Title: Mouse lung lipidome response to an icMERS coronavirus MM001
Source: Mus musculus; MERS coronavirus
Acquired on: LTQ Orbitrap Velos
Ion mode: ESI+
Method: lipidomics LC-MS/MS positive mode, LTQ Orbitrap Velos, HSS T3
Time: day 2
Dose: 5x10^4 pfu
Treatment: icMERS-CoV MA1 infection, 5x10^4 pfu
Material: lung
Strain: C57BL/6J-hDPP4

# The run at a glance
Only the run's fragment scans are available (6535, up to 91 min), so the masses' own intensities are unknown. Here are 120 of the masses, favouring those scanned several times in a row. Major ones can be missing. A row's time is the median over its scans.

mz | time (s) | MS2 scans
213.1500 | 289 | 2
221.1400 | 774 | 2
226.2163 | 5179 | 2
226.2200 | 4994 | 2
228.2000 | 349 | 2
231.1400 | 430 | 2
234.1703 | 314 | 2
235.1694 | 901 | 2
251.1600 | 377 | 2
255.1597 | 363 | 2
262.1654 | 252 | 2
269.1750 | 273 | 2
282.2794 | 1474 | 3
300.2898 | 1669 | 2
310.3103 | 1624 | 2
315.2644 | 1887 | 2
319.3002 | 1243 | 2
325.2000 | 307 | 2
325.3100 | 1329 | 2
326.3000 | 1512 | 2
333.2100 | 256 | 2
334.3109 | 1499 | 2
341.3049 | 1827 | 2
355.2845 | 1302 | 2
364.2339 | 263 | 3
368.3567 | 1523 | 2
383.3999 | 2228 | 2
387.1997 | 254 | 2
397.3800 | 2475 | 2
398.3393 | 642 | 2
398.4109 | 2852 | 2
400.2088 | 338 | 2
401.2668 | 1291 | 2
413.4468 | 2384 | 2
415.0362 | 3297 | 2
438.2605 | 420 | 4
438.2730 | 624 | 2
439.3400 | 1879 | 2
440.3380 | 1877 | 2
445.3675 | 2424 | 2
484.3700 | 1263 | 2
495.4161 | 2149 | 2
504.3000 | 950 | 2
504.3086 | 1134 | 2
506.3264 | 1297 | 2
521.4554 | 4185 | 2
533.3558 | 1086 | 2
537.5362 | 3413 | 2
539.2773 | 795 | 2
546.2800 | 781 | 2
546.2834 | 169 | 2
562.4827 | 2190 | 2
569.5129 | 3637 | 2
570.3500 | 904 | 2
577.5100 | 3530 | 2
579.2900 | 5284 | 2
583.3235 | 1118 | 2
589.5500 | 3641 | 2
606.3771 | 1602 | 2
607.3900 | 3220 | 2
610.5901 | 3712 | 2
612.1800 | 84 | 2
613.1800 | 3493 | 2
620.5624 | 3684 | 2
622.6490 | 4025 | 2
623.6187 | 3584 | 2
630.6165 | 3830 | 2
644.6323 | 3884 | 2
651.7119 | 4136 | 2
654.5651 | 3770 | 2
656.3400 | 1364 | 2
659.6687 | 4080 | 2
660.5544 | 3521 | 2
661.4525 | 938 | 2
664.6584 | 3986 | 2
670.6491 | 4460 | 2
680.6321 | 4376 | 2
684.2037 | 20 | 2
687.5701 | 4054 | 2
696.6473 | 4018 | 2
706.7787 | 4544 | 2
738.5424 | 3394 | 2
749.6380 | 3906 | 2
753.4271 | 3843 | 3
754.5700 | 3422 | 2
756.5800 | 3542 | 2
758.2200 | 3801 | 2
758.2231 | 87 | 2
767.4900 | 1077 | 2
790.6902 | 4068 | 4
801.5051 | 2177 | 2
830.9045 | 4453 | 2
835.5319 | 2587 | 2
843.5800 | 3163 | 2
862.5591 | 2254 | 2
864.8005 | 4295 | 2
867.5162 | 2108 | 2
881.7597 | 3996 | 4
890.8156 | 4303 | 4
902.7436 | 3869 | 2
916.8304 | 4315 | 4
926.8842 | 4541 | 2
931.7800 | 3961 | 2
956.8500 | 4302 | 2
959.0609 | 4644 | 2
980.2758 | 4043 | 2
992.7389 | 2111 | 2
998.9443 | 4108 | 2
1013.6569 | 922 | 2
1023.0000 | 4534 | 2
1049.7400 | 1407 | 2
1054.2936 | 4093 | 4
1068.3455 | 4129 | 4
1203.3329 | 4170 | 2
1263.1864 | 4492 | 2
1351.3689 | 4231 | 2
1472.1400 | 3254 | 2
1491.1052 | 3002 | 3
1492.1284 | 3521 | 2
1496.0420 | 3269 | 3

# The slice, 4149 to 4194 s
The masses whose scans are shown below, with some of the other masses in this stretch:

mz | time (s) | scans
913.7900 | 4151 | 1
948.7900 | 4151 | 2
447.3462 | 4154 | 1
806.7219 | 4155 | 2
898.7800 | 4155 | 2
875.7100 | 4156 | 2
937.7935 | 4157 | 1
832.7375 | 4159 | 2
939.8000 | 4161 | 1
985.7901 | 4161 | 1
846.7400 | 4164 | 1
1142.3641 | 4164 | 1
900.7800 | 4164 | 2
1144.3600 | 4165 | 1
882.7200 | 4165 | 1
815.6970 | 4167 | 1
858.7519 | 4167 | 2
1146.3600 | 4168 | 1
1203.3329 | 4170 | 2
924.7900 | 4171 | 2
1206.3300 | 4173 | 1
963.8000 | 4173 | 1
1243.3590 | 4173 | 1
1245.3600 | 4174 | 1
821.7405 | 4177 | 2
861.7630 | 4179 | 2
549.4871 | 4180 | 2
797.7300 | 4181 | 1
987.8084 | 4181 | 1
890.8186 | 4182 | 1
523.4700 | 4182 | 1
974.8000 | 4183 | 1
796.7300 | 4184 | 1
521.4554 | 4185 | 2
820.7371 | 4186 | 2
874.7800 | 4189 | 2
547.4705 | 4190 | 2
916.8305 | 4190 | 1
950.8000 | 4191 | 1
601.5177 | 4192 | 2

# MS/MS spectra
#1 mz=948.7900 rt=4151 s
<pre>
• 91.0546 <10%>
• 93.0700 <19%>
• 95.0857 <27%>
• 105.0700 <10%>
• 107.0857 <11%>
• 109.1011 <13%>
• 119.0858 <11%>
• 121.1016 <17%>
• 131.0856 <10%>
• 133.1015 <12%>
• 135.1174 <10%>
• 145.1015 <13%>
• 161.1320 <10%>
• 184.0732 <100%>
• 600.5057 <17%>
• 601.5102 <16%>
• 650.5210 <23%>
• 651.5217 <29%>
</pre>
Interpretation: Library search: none. No formula scored well. By mass alone: 145.1015 C11H13+, 135.1174 C10H15+, 133.1015 C10H13+, 131.0856 C10H11+, 121.1016 C9H13+, 119.0858 C9H11+, 109.1011 C8H13+, 107.0857 C8H11+, 105.0700 C8H9+, 95.0857 C7H11+, 93.0700 C7H9+, 91.0546 C7H7+.

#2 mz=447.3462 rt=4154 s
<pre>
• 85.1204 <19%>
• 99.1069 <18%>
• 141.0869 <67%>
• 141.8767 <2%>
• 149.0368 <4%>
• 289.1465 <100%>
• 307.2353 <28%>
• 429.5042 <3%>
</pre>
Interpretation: Best ion formula, uncertain: C28H47O4+. A better scan would help confirm this. Much of the strong signal is not assigned to this ion.

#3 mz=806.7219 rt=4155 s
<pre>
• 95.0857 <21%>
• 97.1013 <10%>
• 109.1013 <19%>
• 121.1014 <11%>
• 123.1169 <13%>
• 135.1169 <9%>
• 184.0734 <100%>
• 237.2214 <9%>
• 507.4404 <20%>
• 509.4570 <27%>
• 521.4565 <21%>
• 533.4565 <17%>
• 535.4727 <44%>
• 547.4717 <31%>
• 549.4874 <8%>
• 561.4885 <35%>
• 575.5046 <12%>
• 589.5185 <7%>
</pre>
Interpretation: [M+NH4]+ of TG 47:2, C50H92O6 (rule-based lipid annotation).
Annotated peaks:
- m/z 589.5185 C38H69O4+
- m/z 575.5046 C37H67O4+
- m/z 561.4885 C36H65O4+
- m/z 549.4874 C35H65O4+
- m/z 547.4717 C35H63O4+
- m/z 535.4727 C34H63O4+
- m/z 533.4565 C34H61O4+
- m/z 521.4565 C33H61O4+
- m/z 509.4570 C32H61O4+
- m/z 507.4404 C32H59O4+
- m/z 237.2214 C16H29O+
- m/z 135.1169 C10H15+
- m/z 123.1169 C9H15+
- m/z 121.1014 C9H13+
- m/z 109.1013 C8H13+
- m/z 97.1013 C7H13+
- m/z 95.0857 C7H11+

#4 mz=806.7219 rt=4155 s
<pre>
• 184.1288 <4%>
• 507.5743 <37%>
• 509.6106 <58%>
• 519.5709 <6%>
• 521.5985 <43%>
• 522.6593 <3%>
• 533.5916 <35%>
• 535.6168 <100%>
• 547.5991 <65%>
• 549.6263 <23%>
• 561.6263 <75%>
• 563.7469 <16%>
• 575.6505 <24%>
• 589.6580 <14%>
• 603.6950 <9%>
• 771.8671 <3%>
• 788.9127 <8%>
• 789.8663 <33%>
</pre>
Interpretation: Best ion formula, uncertain: C50H96NO6+.

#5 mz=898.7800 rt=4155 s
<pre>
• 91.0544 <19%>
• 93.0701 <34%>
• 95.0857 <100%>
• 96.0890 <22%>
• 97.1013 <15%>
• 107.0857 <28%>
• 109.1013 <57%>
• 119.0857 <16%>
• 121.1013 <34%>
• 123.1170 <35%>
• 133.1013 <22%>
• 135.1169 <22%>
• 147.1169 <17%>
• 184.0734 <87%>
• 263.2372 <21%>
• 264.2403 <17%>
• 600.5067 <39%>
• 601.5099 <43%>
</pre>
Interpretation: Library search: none. No formula scored well. By mass alone: 147.1169 C11H15+, 135.1169 C10H15+, 133.1013 C10H13+, 123.1170 C9H15+, 121.1013 C9H13+, 119.0857 C9H11+, 109.1013 C8H13+, 107.0857 C8H11+, 97.1013 C7H13+, 95.0857 C7H11+, 93.0701 C7H9+, 91.0544 C7H7+.

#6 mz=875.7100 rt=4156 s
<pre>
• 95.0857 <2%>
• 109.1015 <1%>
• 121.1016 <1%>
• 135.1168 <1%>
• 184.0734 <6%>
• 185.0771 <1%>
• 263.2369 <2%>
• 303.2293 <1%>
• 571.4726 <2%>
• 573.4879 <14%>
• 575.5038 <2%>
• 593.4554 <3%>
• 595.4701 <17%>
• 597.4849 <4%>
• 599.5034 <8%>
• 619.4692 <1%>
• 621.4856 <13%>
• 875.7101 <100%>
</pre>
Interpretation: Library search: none. No formula scored well. By mass alone: 135.1168 C10H15+, 121.1016 C9H13+, 109.1015 C8H13+, 95.0857 C7H11+.

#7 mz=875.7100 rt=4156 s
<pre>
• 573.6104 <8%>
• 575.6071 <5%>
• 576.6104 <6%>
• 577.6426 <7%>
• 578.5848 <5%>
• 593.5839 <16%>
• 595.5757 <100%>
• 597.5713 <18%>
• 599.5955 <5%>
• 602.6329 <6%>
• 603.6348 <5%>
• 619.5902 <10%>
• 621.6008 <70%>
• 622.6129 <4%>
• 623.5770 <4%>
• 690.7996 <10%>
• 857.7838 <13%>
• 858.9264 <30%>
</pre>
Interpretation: Best ion formula, uncertain: C55H96NaO6+.
Annotated peaks:
- m/z 621.6008 C44H77O+
- m/z 599.5955 C38H79O4+
- m/z 595.5757 C40H76NaO+
- m/z 593.5839 C39H77O3+

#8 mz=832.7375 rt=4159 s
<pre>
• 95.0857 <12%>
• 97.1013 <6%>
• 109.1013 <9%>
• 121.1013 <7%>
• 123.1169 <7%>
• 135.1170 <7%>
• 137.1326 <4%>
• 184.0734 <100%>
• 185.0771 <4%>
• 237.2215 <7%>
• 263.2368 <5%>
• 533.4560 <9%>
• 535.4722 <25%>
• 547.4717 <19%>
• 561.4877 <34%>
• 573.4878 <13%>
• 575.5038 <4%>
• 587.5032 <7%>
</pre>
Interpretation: Level 3: TG 49:3 | C52H94O6 | [M+NH4]+.
Annotated peaks:
- m/z 587.5032 C38H67O4+
- m/z 575.5038 C37H67O4+
- m/z 573.4878 C37H65O4+
- m/z 561.4877 C36H65O4+
- m/z 547.4717 C35H63O4+
- m/z 535.4722 C34H63O4+
- m/z 533.4560 C34H61O4+
- m/z 263.2368 C18H31O+
- m/z 237.2215 C16H29O+
- m/z 135.1170 C10H15+
- m/z 123.1169 C9H15+
- m/z 121.1013 C9H13+
- m/z 109.1013 C8H13+
- m/z 97.1013 C7H13+
- m/z 95.0857 C7H11+

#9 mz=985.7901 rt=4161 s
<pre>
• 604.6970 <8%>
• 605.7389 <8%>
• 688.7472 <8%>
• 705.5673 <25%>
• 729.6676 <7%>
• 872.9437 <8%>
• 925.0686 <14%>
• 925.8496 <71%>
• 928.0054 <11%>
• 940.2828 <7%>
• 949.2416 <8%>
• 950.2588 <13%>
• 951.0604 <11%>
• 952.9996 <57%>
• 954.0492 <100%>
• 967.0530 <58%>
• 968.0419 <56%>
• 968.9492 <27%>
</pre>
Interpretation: Best ion formula, uncertain: C63H105N2O6+. This ion alone may not settle the call. Much of the strong signal is not assigned to this ion.

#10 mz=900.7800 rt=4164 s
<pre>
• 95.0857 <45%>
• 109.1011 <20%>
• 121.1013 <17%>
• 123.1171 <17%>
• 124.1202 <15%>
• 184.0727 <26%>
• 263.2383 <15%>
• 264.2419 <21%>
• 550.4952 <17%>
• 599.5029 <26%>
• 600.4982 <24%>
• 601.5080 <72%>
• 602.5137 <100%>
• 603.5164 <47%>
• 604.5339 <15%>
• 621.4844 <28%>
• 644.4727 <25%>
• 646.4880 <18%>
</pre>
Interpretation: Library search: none. No formula scored well. By mass alone: 123.1171 C9H15+, 121.1013 C9H13+, 109.1011 C8H13+, 95.0857 C7H11+.

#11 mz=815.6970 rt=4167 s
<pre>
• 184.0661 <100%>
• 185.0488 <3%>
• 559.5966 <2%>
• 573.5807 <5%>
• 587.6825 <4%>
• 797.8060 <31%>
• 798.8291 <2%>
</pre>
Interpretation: Tentatively the lipid SM 42:1;O2 (C47H95N2O6P, [M+H]+).

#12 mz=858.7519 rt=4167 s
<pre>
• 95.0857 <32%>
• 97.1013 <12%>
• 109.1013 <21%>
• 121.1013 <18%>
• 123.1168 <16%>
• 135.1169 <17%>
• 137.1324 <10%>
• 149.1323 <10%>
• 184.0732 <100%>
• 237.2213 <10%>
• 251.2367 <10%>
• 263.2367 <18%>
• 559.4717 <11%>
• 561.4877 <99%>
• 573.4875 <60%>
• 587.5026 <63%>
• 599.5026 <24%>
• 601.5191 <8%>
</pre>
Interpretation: Lipid: TG 51:4 (C54H96O6, [M+NH4]+).
Annotated peaks:
- m/z 601.5191 C39H69O4+
- m/z 599.5026 C39H67O4+
- m/z 587.5026 C38H67O4+
- m/z 573.4875 C37H65O4+
- m/z 561.4877 C36H65O4+
- m/z 559.4717 C36H63O4+
- m/z 263.2367 C18H31O+
- m/z 251.2367 C17H31O+
- m/z 237.2213 C16H29O+
- m/z 149.1323 C11H17+
- m/z 137.1324 C10H17+
- m/z 135.1169 C10H15+
- m/z 123.1168 C9H15+
- m/z 121.1013 C9H13+
- m/z 109.1013 C8H13+
- m/z 97.1013 C7H13+
- m/z 95.0857 C7H11+

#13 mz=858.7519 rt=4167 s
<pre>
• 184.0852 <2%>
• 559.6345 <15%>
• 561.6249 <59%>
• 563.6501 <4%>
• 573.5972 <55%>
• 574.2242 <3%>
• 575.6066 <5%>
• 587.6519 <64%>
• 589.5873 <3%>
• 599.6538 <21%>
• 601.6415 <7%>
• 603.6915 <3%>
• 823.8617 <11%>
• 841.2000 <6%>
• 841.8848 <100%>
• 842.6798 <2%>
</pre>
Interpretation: Best ion formula, uncertain: C54H100NO6+.
Annotated peaks:
- m/z 599.6538 C43H83+
- m/z 587.6519 C42H83+
- m/z 573.5972 C40H77O+

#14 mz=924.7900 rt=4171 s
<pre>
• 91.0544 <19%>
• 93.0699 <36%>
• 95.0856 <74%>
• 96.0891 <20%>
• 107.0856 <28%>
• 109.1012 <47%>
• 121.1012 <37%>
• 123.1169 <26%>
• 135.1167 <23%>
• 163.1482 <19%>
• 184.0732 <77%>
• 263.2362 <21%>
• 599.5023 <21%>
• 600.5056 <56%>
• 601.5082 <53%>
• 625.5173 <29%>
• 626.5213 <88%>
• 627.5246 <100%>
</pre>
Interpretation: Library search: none. No formula scored well. By mass alone: 163.1482 C12H19+, 135.1167 C10H15+, 123.1169 C9H15+, 121.1012 C9H13+, 109.1012 C8H13+, 107.0856 C8H11+, 95.0856 C7H11+, 93.0699 C7H9+, 91.0544 C7H7+.

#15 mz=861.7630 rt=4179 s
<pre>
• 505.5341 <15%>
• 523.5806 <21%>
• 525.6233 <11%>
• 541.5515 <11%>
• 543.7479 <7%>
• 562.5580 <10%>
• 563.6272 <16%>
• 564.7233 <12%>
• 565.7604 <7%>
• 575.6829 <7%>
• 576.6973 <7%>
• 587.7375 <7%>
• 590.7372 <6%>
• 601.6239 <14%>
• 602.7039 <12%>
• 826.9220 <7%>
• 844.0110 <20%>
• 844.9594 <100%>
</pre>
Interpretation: Best ion formula, uncertain: C53H101N2O6+. This ion alone may not settle the call.

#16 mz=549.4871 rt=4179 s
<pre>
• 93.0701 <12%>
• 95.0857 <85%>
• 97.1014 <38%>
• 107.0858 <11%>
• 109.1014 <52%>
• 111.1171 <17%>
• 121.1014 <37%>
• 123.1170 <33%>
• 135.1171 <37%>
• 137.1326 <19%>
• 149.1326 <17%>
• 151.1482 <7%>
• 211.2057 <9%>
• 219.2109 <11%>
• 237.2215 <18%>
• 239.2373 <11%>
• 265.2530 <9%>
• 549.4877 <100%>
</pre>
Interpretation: C35H65O4+; most likely C35H66O5 as [M+H-H2O]+. No structure assigned. Class: Glycerolipids.
Annotated peaks:
- m/z 549.4877 precursor
- m/z 265.2530 C18H33O+
- m/z 239.2373 C16H31O+
- m/z 237.2215 C16H29O+
- m/z 219.2109 C16H27+
- m/z 211.2057 C14H27O+
- m/z 151.1482 C11H19+
- m/z 149.1326 C11H17+
- m/z 137.1326 C10H17+
- m/z 135.1171 C10H15+
- m/z 123.1170 C9H15+
- m/z 121.1014 C9H13+
- m/z 111.1171 C8H15+
- m/z 109.1014 C8H13+
- m/z 107.0858 C8H11+
- m/z 97.1014 C7H13+
- m/z 95.0857 C7H11+
- m/z 93.0701 C7H9+

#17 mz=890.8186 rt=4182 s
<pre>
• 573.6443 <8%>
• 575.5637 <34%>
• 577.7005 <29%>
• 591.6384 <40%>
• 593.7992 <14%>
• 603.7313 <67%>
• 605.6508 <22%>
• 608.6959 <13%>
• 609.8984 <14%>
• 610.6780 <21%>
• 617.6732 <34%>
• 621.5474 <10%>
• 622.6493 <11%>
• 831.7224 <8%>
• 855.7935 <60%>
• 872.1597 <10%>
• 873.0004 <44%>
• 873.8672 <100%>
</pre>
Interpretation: Best ion formula, uncertain: C56H108NO6+.

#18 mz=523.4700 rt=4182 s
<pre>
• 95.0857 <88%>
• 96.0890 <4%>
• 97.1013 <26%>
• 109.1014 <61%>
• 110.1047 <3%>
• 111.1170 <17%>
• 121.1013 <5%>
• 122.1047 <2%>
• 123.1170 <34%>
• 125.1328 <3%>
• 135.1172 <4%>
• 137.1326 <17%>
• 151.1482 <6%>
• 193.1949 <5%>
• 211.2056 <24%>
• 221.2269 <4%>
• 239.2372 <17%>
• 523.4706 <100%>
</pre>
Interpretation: Best ion formula, uncertain: C33H63O4+.
Annotated peaks:
- m/z 523.4706 precursor
- m/z 239.2372 C16H31O+
- m/z 211.2056 C14H27O+
- m/z 193.1949 C14H25+
- m/z 151.1482 C11H19+
- m/z 137.1326 C10H17+
- m/z 135.1172 C10H15+
- m/z 123.1170 C9H15+
- m/z 121.1013 C9H13+
- m/z 111.1170 C8H15+
- m/z 109.1014 C8H13+
- m/z 97.1013 C7H13+
- m/z 95.0857 C7H11+

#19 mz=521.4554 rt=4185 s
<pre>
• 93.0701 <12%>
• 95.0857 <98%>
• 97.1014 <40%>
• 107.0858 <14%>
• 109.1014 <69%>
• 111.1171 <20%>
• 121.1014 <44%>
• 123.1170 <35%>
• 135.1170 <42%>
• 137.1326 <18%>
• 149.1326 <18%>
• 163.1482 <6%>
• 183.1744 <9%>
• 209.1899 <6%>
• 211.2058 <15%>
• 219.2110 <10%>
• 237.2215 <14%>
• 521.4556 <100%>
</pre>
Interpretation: The ion is C33H61O4+. Class: Glycerolipids.
Annotated peaks:
- m/z 521.4556 precursor
- m/z 237.2215 C16H29O+
- m/z 219.2110 C16H27+
- m/z 211.2058 C14H27O+
- m/z 209.1899 C14H25O+
- m/z 183.1744 C12H23O+
- m/z 163.1482 C12H19+
- m/z 149.1326 C11H17+
- m/z 137.1326 C10H17+
- m/z 135.1170 C10H15+
- m/z 123.1170 C9H15+
- m/z 121.1014 C9H13+
- m/z 111.1171 C8H15+
- m/z 109.1014 C8H13+
- m/z 107.0858 C8H11+
- m/z 97.1014 C7H13+
- m/z 95.0857 C7H11+
- m/z 93.0701 C7H9+

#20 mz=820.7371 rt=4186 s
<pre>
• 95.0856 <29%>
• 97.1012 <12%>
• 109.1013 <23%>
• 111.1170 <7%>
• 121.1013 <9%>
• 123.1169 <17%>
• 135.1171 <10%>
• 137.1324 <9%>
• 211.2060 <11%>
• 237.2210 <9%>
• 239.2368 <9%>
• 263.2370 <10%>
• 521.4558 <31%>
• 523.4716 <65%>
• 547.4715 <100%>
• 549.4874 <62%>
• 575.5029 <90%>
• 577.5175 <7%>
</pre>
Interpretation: Level 3: TG 48:2 | C51H94O6 | [M+NH4]+.
Annotated peaks:
- m/z 577.5175 C37H69O4+
- m/z 575.5029 C37H67O4+
- m/z 549.4874 C35H65O4+
- m/z 547.4715 C35H63O4+
- m/z 523.4716 C33H63O4+
- m/z 521.4558 C33H61O4+
- m/z 263.2370 C18H31O+
- m/z 239.2368 C16H31O+
- m/z 237.2210 C16H29O+
- m/z 211.2060 C14H27O+
- m/z 137.1324 C10H17+
- m/z 135.1171 C10H15+
- m/z 123.1169 C9H15+
- m/z 121.1013 C9H13+
- m/z 111.1170 C8H15+
- m/z 109.1013 C8H13+
- m/z 97.1012 C7H13+
- m/z 95.0856 C7H11+

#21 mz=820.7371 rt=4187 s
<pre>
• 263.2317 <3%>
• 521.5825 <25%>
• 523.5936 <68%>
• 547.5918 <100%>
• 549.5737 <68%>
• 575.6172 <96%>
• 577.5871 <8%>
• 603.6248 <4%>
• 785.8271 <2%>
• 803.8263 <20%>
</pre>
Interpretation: The ion is C51H98NO6+. A better scan would help confirm this.

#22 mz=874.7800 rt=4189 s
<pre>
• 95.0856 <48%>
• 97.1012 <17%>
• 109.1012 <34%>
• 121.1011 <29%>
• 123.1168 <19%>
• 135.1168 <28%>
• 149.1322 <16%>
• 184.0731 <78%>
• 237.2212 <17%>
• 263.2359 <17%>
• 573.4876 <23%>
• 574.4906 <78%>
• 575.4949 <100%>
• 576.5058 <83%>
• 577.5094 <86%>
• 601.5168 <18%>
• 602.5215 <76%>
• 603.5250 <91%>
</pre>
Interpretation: The ion is best explained as C55H104NO6+.
Annotated peaks:
- m/z 601.5168 C39H69O4+
- m/z 573.4876 C37H65O4+
- m/z 263.2359 C18H31O+
- m/z 237.2212 C16H29O+
- m/z 149.1322 C11H17+
- m/z 135.1168 C10H15+
- m/z 123.1168 C9H15+
- m/z 121.1011 C9H13+
- m/z 109.1012 C8H13+
- m/z 97.1012 C7H13+
- m/z 95.0856 C7H11+

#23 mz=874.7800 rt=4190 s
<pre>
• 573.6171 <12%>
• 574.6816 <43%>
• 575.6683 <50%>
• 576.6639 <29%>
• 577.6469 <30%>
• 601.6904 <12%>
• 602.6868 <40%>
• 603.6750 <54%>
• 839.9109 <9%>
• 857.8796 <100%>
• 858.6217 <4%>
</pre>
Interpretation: The ion is C55H104NO6+. A better scan would help confirm this.

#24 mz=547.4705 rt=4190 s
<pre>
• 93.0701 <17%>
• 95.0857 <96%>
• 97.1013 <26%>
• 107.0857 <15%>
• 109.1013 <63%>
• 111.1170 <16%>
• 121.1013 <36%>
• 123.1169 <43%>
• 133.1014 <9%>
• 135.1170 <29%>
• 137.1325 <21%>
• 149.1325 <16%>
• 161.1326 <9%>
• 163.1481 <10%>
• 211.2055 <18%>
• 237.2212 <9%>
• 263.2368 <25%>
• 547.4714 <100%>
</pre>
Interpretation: C35H63O4+; most likely C35H64O5 as [M+H-H2O]+. No structure assigned. Class: Glycerolipids.
Annotated peaks:
- m/z 547.4714 precursor
- m/z 263.2368 C18H31O+
- m/z 237.2212 C16H29O+
- m/z 211.2055 C14H27O+
- m/z 163.1481 C12H19+
- m/z 161.1326 C12H17+
- m/z 149.1325 C11H17+
- m/z 137.1325 C10H17+
- m/z 135.1170 C10H15+
- m/z 133.1014 C10H13+
- m/z 123.1169 C9H15+
- m/z 121.1013 C9H13+
- m/z 111.1170 C8H15+
- m/z 109.1013 C8H13+
- m/z 107.0857 C8H11+
- m/z 97.1013 C7H13+
- m/z 95.0857 C7H11+
- m/z 93.0701 C7H9+

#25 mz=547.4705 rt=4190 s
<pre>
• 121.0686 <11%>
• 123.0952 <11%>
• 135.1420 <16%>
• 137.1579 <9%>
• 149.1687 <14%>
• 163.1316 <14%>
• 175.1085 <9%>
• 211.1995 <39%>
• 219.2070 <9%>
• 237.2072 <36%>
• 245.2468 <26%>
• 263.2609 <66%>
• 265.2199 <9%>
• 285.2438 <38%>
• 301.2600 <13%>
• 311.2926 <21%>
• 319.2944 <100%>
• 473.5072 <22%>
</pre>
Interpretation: The ion is C35H63O4+. A better scan would help confirm this.

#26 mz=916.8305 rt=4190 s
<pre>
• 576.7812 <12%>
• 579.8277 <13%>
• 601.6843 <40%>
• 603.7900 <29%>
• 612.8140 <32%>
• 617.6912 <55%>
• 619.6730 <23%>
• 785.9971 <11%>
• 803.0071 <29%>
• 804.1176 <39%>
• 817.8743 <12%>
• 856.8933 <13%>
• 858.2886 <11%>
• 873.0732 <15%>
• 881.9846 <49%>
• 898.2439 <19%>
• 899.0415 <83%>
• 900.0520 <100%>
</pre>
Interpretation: Best ion formula, uncertain: C58H110NO6+.

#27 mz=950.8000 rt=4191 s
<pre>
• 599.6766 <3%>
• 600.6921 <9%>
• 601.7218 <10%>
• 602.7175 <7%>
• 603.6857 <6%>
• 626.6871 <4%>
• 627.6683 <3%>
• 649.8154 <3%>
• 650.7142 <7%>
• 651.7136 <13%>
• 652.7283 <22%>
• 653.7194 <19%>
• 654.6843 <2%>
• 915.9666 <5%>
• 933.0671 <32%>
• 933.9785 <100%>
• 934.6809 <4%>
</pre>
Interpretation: Best ion formula, uncertain: C57H108NO9+. A better scan would help confirm this. Much of the strong signal is not assigned to this ion.

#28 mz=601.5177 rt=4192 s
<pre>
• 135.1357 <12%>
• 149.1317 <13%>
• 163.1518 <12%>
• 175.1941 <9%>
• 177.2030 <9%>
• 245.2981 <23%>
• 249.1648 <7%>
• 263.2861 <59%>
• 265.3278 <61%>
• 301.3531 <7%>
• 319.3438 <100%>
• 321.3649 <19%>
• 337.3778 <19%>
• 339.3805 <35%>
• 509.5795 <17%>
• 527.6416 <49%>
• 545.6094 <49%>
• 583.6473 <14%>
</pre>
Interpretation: Best ion formula, uncertain: C39H69O4+. A better scan would help confirm this.

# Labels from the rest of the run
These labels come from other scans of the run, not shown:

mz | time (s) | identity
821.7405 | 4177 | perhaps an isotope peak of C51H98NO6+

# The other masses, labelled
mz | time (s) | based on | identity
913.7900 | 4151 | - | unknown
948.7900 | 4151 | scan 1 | unknown
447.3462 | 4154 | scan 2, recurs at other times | tentatively C28H47O4+ (the spectrum may be mixed) (perhaps background, or a peak's tail)
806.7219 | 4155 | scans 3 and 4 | TG 47:2, C50H92O6 [M+NH4]+
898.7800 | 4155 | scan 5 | unknown
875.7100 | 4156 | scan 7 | tentatively C55H96NaO6+
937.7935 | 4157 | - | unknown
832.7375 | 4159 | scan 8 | TG 49:3, C52H94O6 [M+NH4]+
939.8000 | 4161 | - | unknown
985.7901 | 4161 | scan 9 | tentatively C63H105N2O6+ (the spectrum may be mixed)
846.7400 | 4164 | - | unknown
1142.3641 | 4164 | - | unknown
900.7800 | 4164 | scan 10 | unknown
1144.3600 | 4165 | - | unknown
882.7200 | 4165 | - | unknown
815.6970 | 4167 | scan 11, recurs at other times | tentatively SM 42:1;O2, C47H95N2O6P [M+H]+ (perhaps background, or a peak's tail)
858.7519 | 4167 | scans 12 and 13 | TG 51:4, C54H96O6 [M+NH4]+
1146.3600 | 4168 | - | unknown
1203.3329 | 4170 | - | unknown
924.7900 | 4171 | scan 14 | unknown
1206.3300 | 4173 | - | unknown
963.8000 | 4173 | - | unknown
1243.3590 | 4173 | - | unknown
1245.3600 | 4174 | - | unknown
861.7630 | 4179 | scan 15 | tentatively C53H101N2O6+
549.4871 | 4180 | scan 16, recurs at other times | probably C35H66O5 [M+H-H2O]+ (perhaps background, or a peak's tail)
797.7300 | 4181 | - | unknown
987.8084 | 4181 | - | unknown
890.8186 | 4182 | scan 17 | tentatively C56H108NO6+
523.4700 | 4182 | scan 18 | tentatively C33H63O4+
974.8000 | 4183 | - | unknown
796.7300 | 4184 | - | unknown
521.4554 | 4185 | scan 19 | C33H61O4+
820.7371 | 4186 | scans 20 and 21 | TG 48:2, C51H94O6 [M+NH4]+
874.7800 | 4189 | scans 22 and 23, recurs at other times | C55H104NO6+ (perhaps background, or a peak's tail)
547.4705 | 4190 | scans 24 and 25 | probably C35H64O5 [M+H-H2O]+
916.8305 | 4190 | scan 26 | tentatively C58H110NO6+
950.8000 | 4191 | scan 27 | tentatively C57H108NO9+ (the spectrum may be mixed)
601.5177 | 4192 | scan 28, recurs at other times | tentatively C39H69O4+ (perhaps background, or a peak's tail)